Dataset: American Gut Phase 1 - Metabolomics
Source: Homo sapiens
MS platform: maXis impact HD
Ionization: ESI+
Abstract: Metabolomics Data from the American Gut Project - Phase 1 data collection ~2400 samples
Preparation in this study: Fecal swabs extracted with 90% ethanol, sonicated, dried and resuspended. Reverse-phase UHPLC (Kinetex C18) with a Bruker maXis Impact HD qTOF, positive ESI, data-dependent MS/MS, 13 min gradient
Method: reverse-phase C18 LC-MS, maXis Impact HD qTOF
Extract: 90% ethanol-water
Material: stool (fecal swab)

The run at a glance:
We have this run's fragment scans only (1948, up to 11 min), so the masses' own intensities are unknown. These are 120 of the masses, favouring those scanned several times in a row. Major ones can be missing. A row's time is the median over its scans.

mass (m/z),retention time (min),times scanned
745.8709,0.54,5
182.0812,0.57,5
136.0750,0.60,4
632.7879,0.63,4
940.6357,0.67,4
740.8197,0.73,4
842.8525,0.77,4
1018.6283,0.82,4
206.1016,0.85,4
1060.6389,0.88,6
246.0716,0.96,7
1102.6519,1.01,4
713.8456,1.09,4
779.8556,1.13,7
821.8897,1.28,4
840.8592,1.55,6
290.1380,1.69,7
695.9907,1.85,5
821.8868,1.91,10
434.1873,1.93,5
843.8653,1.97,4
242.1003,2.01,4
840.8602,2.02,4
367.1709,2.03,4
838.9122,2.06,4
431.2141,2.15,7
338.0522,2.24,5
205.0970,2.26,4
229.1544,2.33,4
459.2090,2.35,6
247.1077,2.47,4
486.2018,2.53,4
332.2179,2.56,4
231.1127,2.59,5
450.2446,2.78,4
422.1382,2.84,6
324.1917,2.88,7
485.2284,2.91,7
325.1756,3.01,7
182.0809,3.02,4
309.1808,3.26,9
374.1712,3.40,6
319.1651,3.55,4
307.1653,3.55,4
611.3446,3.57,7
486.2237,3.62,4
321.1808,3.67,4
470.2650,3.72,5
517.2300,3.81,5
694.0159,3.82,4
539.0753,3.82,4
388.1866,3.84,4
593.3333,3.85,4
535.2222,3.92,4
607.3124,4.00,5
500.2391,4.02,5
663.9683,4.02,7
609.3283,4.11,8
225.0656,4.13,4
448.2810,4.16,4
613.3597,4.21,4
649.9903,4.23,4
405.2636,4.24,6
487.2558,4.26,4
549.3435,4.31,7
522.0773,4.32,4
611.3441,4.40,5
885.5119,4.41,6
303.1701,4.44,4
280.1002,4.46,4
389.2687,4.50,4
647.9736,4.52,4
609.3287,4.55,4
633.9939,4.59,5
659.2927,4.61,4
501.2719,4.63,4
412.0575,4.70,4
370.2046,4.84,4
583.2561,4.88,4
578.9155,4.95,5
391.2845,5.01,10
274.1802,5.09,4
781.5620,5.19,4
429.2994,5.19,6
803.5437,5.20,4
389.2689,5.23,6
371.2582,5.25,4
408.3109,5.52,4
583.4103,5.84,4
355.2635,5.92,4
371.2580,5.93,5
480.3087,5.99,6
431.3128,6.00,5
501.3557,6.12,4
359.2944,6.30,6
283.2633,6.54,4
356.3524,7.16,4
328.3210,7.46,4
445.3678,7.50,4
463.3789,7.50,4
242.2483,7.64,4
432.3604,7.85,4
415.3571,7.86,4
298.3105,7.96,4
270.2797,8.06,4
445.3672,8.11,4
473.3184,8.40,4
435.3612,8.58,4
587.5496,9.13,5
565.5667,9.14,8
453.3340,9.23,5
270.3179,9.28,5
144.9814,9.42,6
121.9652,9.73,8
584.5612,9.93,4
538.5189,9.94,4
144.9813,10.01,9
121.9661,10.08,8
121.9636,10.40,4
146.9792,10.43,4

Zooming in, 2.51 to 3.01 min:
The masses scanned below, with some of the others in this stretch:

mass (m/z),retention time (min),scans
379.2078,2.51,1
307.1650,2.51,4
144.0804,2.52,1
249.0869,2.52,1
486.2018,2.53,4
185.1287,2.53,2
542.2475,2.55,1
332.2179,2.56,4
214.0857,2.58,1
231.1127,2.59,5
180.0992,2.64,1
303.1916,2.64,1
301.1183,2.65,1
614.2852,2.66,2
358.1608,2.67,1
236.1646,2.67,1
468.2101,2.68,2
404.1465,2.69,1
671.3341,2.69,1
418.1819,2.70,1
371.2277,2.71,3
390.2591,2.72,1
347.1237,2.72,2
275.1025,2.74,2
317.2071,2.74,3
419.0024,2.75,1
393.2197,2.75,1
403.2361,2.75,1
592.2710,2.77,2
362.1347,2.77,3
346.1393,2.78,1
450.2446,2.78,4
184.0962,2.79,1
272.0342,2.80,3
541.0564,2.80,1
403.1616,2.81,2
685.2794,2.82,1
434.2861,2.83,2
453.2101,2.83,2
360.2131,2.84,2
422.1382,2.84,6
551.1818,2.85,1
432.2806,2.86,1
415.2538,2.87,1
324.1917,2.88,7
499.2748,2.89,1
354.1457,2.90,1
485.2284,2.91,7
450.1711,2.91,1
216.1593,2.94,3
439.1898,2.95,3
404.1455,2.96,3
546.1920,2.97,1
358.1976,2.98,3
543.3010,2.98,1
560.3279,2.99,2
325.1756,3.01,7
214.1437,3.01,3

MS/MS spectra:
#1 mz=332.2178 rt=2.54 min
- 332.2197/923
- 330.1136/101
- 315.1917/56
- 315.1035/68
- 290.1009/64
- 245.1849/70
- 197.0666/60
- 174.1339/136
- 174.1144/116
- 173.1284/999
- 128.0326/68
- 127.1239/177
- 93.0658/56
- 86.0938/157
Tentative formulas, best first: C15H30N3O5+, score 0.27.

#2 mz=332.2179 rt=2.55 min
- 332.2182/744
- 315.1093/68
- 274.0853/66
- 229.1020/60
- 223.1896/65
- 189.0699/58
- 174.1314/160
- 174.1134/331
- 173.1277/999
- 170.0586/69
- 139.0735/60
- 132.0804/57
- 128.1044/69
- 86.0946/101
Tentative composition C15H30N3O5+. Estimated probability 0.57.
Peak assignments:
- 332.2182 C15H30N3O5+ (precursor)
- 173.1277 C8H17N2O2+
- 170.0586 C11H8NO+
- 132.0804 C9H10N+
Structure candidates for C15H29N3O5 [M+H]+, most likely first:
- Ser-Leu-Leu, CC(C)CC(NC(=O)C(CC(C)C)NC(=O)C(N)CO)C(=O)O (0.19)
- Thr-Val-Leu, CC(C)CC(NC(=O)C(NC(=O)C(N)C(C)O)C(C)C)C(=O)O (0.10)
- Ser-Ile-Leu, CCC(C)C(NC(=O)C(N)CO)C(=O)NC(CC(C)C)C(=O)O (0.08)
- Ser-Ile-Ile, CCC(C)C(NC(=O)C(NC(=O)C(N)CO)C(C)CC)C(=O)O (0.08)
- not listed (0.55)

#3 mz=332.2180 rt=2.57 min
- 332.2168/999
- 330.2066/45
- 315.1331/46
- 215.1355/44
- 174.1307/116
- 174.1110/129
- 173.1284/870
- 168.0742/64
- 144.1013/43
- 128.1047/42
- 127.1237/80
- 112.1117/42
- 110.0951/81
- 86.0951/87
Tentative composition C15H30N3O5+. Estimated probability 0.60.
Peak assignments:
- 332.2168 C15H30N3O5+ (precursor)
- 173.1284 C8H17N2O2+
- 144.1013 C7H14NO2+
- 112.1117 C7H14N+
Structure candidates for C15H29N3O5 [M+H]+, most likely first:
- Ser-Leu-Leu, CC(C)CC(NC(=O)C(CC(C)C)NC(=O)C(N)CO)C(=O)O (0.15)
- Ser-Ile-Ile, CCC(C)C(NC(=O)C(NC(=O)C(N)CO)C(C)CC)C(=O)O (0.13)
- Thr-Val-Leu, CC(C)CC(NC(=O)C(NC(=O)C(N)C(C)O)C(C)C)C(=O)O (0.08)
- Ser-Leu-Ile, CCC(C)C(NC(=O)C(CC(C)C)NC(=O)C(N)CO)C(=O)O (0.06)
- Ser-Ile-Leu, CCC(C)C(NC(=O)C(N)CO)C(=O)NC(CC(C)C)C(=O)O (0.06)
- not listed (0.52)

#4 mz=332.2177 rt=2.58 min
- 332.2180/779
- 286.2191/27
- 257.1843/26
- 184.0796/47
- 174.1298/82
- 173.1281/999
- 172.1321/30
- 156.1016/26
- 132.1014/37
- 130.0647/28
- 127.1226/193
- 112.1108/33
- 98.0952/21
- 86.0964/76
C15H30N3O5+; most likely C15H29N3O5 as [M+H]+. No structure assigned. Estimated probability 0.91. Class: Carboxylic acids and derivatives.
Peak assignments:
- 332.2180 C15H30N3O5+ (precursor)
- 173.1281 C8H17N2O2+
- 127.1226 C7H15N2+
- 86.0964 C5H12N+

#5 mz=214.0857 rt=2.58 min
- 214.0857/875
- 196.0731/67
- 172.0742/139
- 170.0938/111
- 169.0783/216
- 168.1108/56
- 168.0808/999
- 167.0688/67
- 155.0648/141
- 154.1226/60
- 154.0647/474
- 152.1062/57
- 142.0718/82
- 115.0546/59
C13H12NO2+; most likely C13H11NO2 as [M+H]+. No structure assigned. Estimated probability 0.82.
Peak assignments:
- 214.0857 C13H12NO2+ (precursor)
- 172.0742 C11H10NO+ loss of C2H2O
- 168.0808 C12H10N+ loss of CH2O2
- 154.0647 C11H8N+ loss of C2H4O2
- 115.0546 C9H7+ loss of C4H5NO2

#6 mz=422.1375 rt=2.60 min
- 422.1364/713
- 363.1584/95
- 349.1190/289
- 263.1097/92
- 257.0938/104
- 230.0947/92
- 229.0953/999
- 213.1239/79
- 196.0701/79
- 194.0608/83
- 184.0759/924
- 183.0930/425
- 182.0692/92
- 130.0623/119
No confident match or formula.

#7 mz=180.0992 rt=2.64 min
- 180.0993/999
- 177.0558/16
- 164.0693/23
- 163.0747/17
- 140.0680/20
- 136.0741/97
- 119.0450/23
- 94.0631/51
Tentative composition C8H15NNaO2+. This scan alone may not settle the call.

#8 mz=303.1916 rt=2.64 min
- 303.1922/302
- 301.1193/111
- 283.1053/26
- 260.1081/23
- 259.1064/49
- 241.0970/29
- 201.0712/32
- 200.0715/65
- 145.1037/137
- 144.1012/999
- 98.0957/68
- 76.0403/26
Tentative composition C14H27N2O5+. This scan alone may not settle the call. Estimated probability 0.81.
Peak assignments:
- 303.1922 C14H27N2O5+ (precursor)
- 144.1012 C7H14NO2+
- 98.0957 C6H12N+

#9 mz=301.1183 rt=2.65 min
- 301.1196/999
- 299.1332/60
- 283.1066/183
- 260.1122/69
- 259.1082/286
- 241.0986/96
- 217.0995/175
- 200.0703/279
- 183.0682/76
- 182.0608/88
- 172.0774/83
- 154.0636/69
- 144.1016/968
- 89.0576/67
Precursor loses H2O to 283.1066, C2H2O to 259.1082. Low-mass fragments fit 144.1016 C7H14NO2+.

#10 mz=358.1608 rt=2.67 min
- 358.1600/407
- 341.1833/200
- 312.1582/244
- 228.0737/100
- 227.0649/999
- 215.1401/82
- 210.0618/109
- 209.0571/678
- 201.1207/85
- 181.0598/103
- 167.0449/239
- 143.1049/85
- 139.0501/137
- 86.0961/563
Tentative composition C15H24N3O7+. Estimated probability 0.58.
Peak assignments:
- 358.1600 C15H24N3O7+ (precursor)
- 227.0649 C9H11N2O5+
- 209.0571 C12H7N3O+•
- 181.0598 C8H9N2O3+
- 167.0449 C7H7N2O3+
- 139.0501 C6H7N2O2+
- 86.0961 C5H12N+

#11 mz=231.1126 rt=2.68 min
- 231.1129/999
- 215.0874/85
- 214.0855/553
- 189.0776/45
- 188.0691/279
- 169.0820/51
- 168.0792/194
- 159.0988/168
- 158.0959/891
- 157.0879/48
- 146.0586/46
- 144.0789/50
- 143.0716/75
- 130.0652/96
Likely Tetrahydroharman-3-carboxylic acid, CC1NC(C(=O)O)Cc2c1[nH]c1ccccc21 (C13H14N2O2, [M+H]+). Estimated probability 0.80. Class: Harmala alkaloids. This scan alone may not settle the call.
Peak assignments:
- 231.1129 C13H15N2O2+ (precursor)
- 214.0855 C13H12NO2+ loss of NH3
- 188.0691 C11H10NO2+ loss of C2H5N
- 158.0959 C11H12N+ loss of C2H3NO2
- 130.0652 C9H8N+ indolylmethyl (quinolinium)
Structure candidates for C13H14N2O2 [M+H]+, most likely first:
- Tetrahydroharman-3-carboxylic acid, CC1NC(C(=O)O)Cc2c1[nH]c1ccccc21 (0.80)
- not listed (0.20)

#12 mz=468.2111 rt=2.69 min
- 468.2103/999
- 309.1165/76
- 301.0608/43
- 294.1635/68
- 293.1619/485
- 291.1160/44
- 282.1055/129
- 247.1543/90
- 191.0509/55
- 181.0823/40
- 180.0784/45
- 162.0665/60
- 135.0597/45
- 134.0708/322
Low-mass fragments fit 134.0708 C7H8N3+. Tentative formulas, best first: C23H29F3N3O4+, score 0.10.

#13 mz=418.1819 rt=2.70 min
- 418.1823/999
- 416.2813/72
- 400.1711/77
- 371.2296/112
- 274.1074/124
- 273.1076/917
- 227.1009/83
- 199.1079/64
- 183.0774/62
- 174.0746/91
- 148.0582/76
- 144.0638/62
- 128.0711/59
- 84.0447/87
Tentative composition C17H28N3O9+. Estimated probability 0.57.
Peak assignments:
- 418.1823 C17H28N3O9+ (precursor)
- 400.1711 C17H26N3O8+ loss of H2O
- 274.1074 C15H16NO4+
- 273.1076 C11H17N2O6+
- 199.1079 C9H15N2O3+
- 128.0711 C6H10NO2+
- 84.0447 C4H6NO+

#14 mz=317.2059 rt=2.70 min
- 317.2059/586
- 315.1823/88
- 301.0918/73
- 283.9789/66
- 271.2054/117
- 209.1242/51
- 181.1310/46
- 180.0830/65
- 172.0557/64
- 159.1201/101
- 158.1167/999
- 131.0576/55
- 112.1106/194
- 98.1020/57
Tentative composition C15H29N2O5+. Estimated probability 0.57. Class: Carboxylic acids and derivatives.
Peak assignments:
- 317.2059 C15H29N2O5+ (precursor)
- 158.1167 C8H16NO2+

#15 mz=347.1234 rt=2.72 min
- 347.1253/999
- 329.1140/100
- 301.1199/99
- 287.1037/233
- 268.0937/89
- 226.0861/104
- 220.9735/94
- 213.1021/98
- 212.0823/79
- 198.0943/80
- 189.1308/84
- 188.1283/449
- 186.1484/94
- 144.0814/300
Not annotated.

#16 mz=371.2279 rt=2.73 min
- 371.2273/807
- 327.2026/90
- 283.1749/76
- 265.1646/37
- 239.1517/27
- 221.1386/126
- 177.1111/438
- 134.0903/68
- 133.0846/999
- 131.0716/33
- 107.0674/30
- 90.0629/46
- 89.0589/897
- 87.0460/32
The ion is C16H35O9+. This scan alone may not settle the call. Estimated probability 0.97.
Peak assignments:
- 371.2273 C16H35O9+ (precursor)
- 283.1749 C12H27O7+ loss of C4H8O2
- 221.1386 C10H21O5+
- 177.1111 C8H17O4+
- 133.0846 C6H13O3+
- 89.0589 C4H9O2+

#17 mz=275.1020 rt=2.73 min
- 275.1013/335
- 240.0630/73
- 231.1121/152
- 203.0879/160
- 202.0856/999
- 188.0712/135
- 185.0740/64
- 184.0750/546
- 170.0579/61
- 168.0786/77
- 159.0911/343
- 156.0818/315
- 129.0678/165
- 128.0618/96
Precursor loses CO2 to 231.1121. Tentative formulas, best first: C14H15N2O4+, score 0.88. If right, neutral C14H14N2O4, [M+H]+. Under C14H15N2O4+: fragments: 231.1121 C13H15N2O2+, 202.0856 C12H12NO2+, 184.0750 C12H10NO+, 159.0911 C10H11N2+.

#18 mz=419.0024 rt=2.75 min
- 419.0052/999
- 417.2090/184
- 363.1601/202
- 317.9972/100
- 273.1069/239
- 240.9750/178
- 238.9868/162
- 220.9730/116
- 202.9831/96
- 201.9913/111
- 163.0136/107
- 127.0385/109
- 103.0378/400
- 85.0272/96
Low-mass fragments fit 127.0385 C6H7O3+.

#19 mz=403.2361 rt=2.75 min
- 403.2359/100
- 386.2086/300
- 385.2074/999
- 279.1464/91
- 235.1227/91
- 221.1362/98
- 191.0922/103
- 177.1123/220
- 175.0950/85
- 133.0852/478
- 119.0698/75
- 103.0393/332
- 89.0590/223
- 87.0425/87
Likely magnesium adduct ion: MgC14H36N4O6Na+. Estimated probability 0.73.

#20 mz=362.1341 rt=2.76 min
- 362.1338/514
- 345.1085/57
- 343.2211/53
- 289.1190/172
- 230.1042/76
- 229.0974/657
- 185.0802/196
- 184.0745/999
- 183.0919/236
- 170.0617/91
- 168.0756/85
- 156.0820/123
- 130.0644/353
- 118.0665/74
Best formula C17H19N3O6 as [M+H]+; not identified further.
Peak assignments:
- 362.1338 C17H20N3O6+ (precursor)
- 345.1085 C17H17N2O6+ loss of NH3
- 229.0974 C13H13N2O2+
- 183.0919 C12H11N2+
- 168.0756 C7H10N3O2+
- 130.0644 C9H8N+

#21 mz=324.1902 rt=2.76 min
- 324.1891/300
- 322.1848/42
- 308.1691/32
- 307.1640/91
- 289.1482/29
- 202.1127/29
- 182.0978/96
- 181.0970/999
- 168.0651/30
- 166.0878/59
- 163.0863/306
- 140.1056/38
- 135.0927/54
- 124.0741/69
C16H26N3O4+; most likely C16H25N3O4 as [M+H]+. No structure assigned. This scan alone may not settle the call. Estimated probability 0.74.
Peak assignments:
- 324.1891 C16H26N3O4+ (precursor)
- 307.1640 C16H23N2O4+ loss of NH3
- 181.0970 C9H13N2O2+
- 163.0863 C9H11N2O+

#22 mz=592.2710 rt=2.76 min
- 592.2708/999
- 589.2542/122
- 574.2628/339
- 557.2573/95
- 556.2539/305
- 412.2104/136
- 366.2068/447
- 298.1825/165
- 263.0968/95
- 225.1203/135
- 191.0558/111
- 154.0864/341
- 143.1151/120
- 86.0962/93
Low-mass fragments fit 154.0864 C8H12NO2+, 86.0962 C5H12N+.

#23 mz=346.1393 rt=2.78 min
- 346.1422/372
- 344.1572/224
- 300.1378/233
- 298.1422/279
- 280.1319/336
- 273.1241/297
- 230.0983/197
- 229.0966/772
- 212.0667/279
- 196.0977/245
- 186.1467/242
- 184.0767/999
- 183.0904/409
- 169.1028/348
No annotation.

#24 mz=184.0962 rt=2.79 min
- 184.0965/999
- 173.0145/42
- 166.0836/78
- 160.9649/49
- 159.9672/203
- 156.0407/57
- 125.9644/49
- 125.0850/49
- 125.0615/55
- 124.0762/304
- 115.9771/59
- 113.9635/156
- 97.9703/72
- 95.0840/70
The ion is C9H14NO3+. This scan alone may not settle the call.

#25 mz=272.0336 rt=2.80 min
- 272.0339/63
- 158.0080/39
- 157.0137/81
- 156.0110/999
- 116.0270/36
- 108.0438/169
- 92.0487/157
Tentative formulas, best first: C9H10N3O5S+, score 0.90. If right, neutral C9H9N3O5S, [M+H]+. Under C9H10N3O5S+: assigned product ions: 156.0110 C6H6NO2S+, 108.0438 C6H6NO+, 92.0487 C6H6N+.

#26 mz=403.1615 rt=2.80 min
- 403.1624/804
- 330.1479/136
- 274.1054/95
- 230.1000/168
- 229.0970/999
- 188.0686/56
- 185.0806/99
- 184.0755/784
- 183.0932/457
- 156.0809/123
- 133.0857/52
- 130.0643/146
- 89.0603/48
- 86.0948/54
Low-mass fragments fit 156.0809 C11H10N+, 133.0857 C6H13O3+, 130.0643 C9H8N+.

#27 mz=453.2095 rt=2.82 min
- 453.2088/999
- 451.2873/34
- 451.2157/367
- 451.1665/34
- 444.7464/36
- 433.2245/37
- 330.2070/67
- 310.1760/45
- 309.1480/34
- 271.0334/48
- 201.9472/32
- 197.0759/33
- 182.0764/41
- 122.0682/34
Tentative composition C24H31F2O6+. This scan alone may not settle the call.

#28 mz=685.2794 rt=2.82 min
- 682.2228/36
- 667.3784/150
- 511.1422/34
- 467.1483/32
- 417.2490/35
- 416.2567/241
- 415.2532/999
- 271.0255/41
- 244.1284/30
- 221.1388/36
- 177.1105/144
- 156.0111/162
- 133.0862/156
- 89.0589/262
Low-mass fragments fit 133.0862 C6H13O3+, 89.0589 C4H9O2+.

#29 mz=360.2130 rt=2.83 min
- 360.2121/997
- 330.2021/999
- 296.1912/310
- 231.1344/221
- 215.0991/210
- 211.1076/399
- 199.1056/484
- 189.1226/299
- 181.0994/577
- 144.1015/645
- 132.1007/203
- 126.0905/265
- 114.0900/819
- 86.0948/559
Tentative composition C16H30N3O6+.

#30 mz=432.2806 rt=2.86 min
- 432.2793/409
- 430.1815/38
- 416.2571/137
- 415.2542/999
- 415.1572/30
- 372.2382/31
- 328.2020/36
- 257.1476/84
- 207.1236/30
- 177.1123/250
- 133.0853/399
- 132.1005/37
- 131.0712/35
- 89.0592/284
[M+NH4]+ of C18H38O10; best candidate, uncertain: Nonaethylene glycol, OCCOCCOCCOCCOCCOCCOCCOCCOCCO. Another ion of the same compound would help confirm this. Estimated probability 0.51.
Peak assignments:
- 432.2793 C18H42NO10+ (precursor)
- 415.2542 C18H39O10+ loss of NH3
- 177.1123 C8H17O4+
- 133.0853 C6H13O3+
- 89.0592 C4H9O2+

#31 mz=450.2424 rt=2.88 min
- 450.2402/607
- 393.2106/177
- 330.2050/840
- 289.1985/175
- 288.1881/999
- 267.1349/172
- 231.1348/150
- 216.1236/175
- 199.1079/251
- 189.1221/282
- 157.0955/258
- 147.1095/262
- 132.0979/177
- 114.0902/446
Precursor loses C6H10O5 to 288.1881.

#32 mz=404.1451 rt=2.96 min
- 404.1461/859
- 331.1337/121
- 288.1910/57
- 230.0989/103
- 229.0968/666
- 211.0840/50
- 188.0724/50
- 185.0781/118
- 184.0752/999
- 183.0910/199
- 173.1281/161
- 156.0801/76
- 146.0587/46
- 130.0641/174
Low-mass fragments fit 173.1281 C8H17N2O2+, 156.0801 C11H10N+, 130.0641 C9H8N+.

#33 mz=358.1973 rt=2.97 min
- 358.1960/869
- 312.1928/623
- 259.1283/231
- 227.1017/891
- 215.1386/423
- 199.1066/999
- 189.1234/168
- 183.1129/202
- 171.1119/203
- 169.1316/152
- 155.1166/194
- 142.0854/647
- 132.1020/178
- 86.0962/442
C16H28N3O6+; most likely C16H27N3O6 as [M+H]+. No structure assigned. Estimated probability 0.95. Class: Carboxylic acids and derivatives.
Peak assignments:
- 358.1960 C16H28N3O6+ (precursor)
- 259.1283 C11H19N2O5+ loss of C5H9NO
- 227.1017 C10H15N2O4+
- 215.1386 C10H19N2O3+
- 199.1066 C9H15N2O3+
- 189.1234 C8H17N2O3+
- 183.1129 C9H15N2O2+
- 171.1119 C8H15N2O2+
- 155.1166 C8H15N2O+
- 142.0854 C7H12NO2+
- 132.1020 C6H14NO2+
- 86.0962 C5H12N+

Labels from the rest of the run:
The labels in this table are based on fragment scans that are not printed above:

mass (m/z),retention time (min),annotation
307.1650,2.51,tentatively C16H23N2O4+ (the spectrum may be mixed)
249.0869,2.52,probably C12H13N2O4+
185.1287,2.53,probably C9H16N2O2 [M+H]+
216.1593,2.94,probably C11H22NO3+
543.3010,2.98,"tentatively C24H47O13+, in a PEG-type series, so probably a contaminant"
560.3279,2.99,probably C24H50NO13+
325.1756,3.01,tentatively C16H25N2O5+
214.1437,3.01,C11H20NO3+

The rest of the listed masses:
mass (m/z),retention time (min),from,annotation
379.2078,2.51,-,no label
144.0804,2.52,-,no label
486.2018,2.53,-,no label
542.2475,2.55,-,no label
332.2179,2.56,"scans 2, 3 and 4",probably C15H29N3O5 [M+H]+
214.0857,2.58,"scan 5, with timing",probably [M+H-NH3]+ of the molecule that gives 231.1127 (likely Tetrahydroharman-3-carboxylic acid)
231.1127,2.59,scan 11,"likely Tetrahydroharman-3-carboxylic acid, C13H14N2O2 [M+H]+"
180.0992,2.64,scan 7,tentatively C8H15NNaO2+
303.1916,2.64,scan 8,tentatively C14H27N2O5+
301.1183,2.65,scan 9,no label
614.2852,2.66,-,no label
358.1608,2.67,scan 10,tentatively C15H24N3O7+
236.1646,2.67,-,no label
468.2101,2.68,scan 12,no label
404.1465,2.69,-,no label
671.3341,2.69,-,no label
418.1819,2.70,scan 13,tentatively C17H28N3O9+
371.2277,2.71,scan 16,probably C16H35O9+
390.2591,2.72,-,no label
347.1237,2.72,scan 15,no label
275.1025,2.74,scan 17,no label
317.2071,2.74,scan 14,tentatively C15H29N2O5+
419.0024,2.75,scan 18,no label
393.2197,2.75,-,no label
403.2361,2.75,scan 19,probably a magnesium adduct ion
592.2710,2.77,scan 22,no label
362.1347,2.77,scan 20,probably C17H19N3O6 [M+H]+
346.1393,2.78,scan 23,no label
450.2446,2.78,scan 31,no label
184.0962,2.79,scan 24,probably C9H14NO3+
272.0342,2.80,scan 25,no label
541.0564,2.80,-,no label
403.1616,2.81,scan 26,no label
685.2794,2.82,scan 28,no label
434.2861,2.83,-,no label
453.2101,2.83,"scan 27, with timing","tentatively C24H31F2O6+, though it may just be [M+K]+ of the molecule that gives 432.2806 (tentatively Nonaethylene glycol), usually a lab contaminant"
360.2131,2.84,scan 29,tentatively C16H30N3O6+
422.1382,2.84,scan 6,no label
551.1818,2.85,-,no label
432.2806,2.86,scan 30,"tentatively Nonaethylene glycol, C18H38O10 [M+NH4]+, usually a lab contaminant"
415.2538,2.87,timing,"probably [M+H]+ of the molecule that gives 432.2806 (tentatively Nonaethylene glycol), usually a lab contaminant"
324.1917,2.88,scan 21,probably C16H25N3O4 [M+H]+
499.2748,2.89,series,"likely a PEG-type polymer or detergent, one of a series 44.026 Da apart in neutral mass"
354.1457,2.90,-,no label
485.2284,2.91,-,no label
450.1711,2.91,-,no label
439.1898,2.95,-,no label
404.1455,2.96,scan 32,no label
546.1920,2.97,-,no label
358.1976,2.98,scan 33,probably C16H27N3O6 [M+H]+

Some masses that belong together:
- At 2.59 min, 2 masses probably come from one molecule, likely Tetrahydroharman-3-carboxylic acid (C13H14N2O2): 231.1127 [M+H]+ and 214.0857 [M+H-NH3]+.
- At 2.86 min, 2 masses probably come from one molecule, tentatively Nonaethylene glycol (C18H38O10), usually a lab contaminant: 432.2806 [M+NH4]+ and 415.2538 [M+H]+.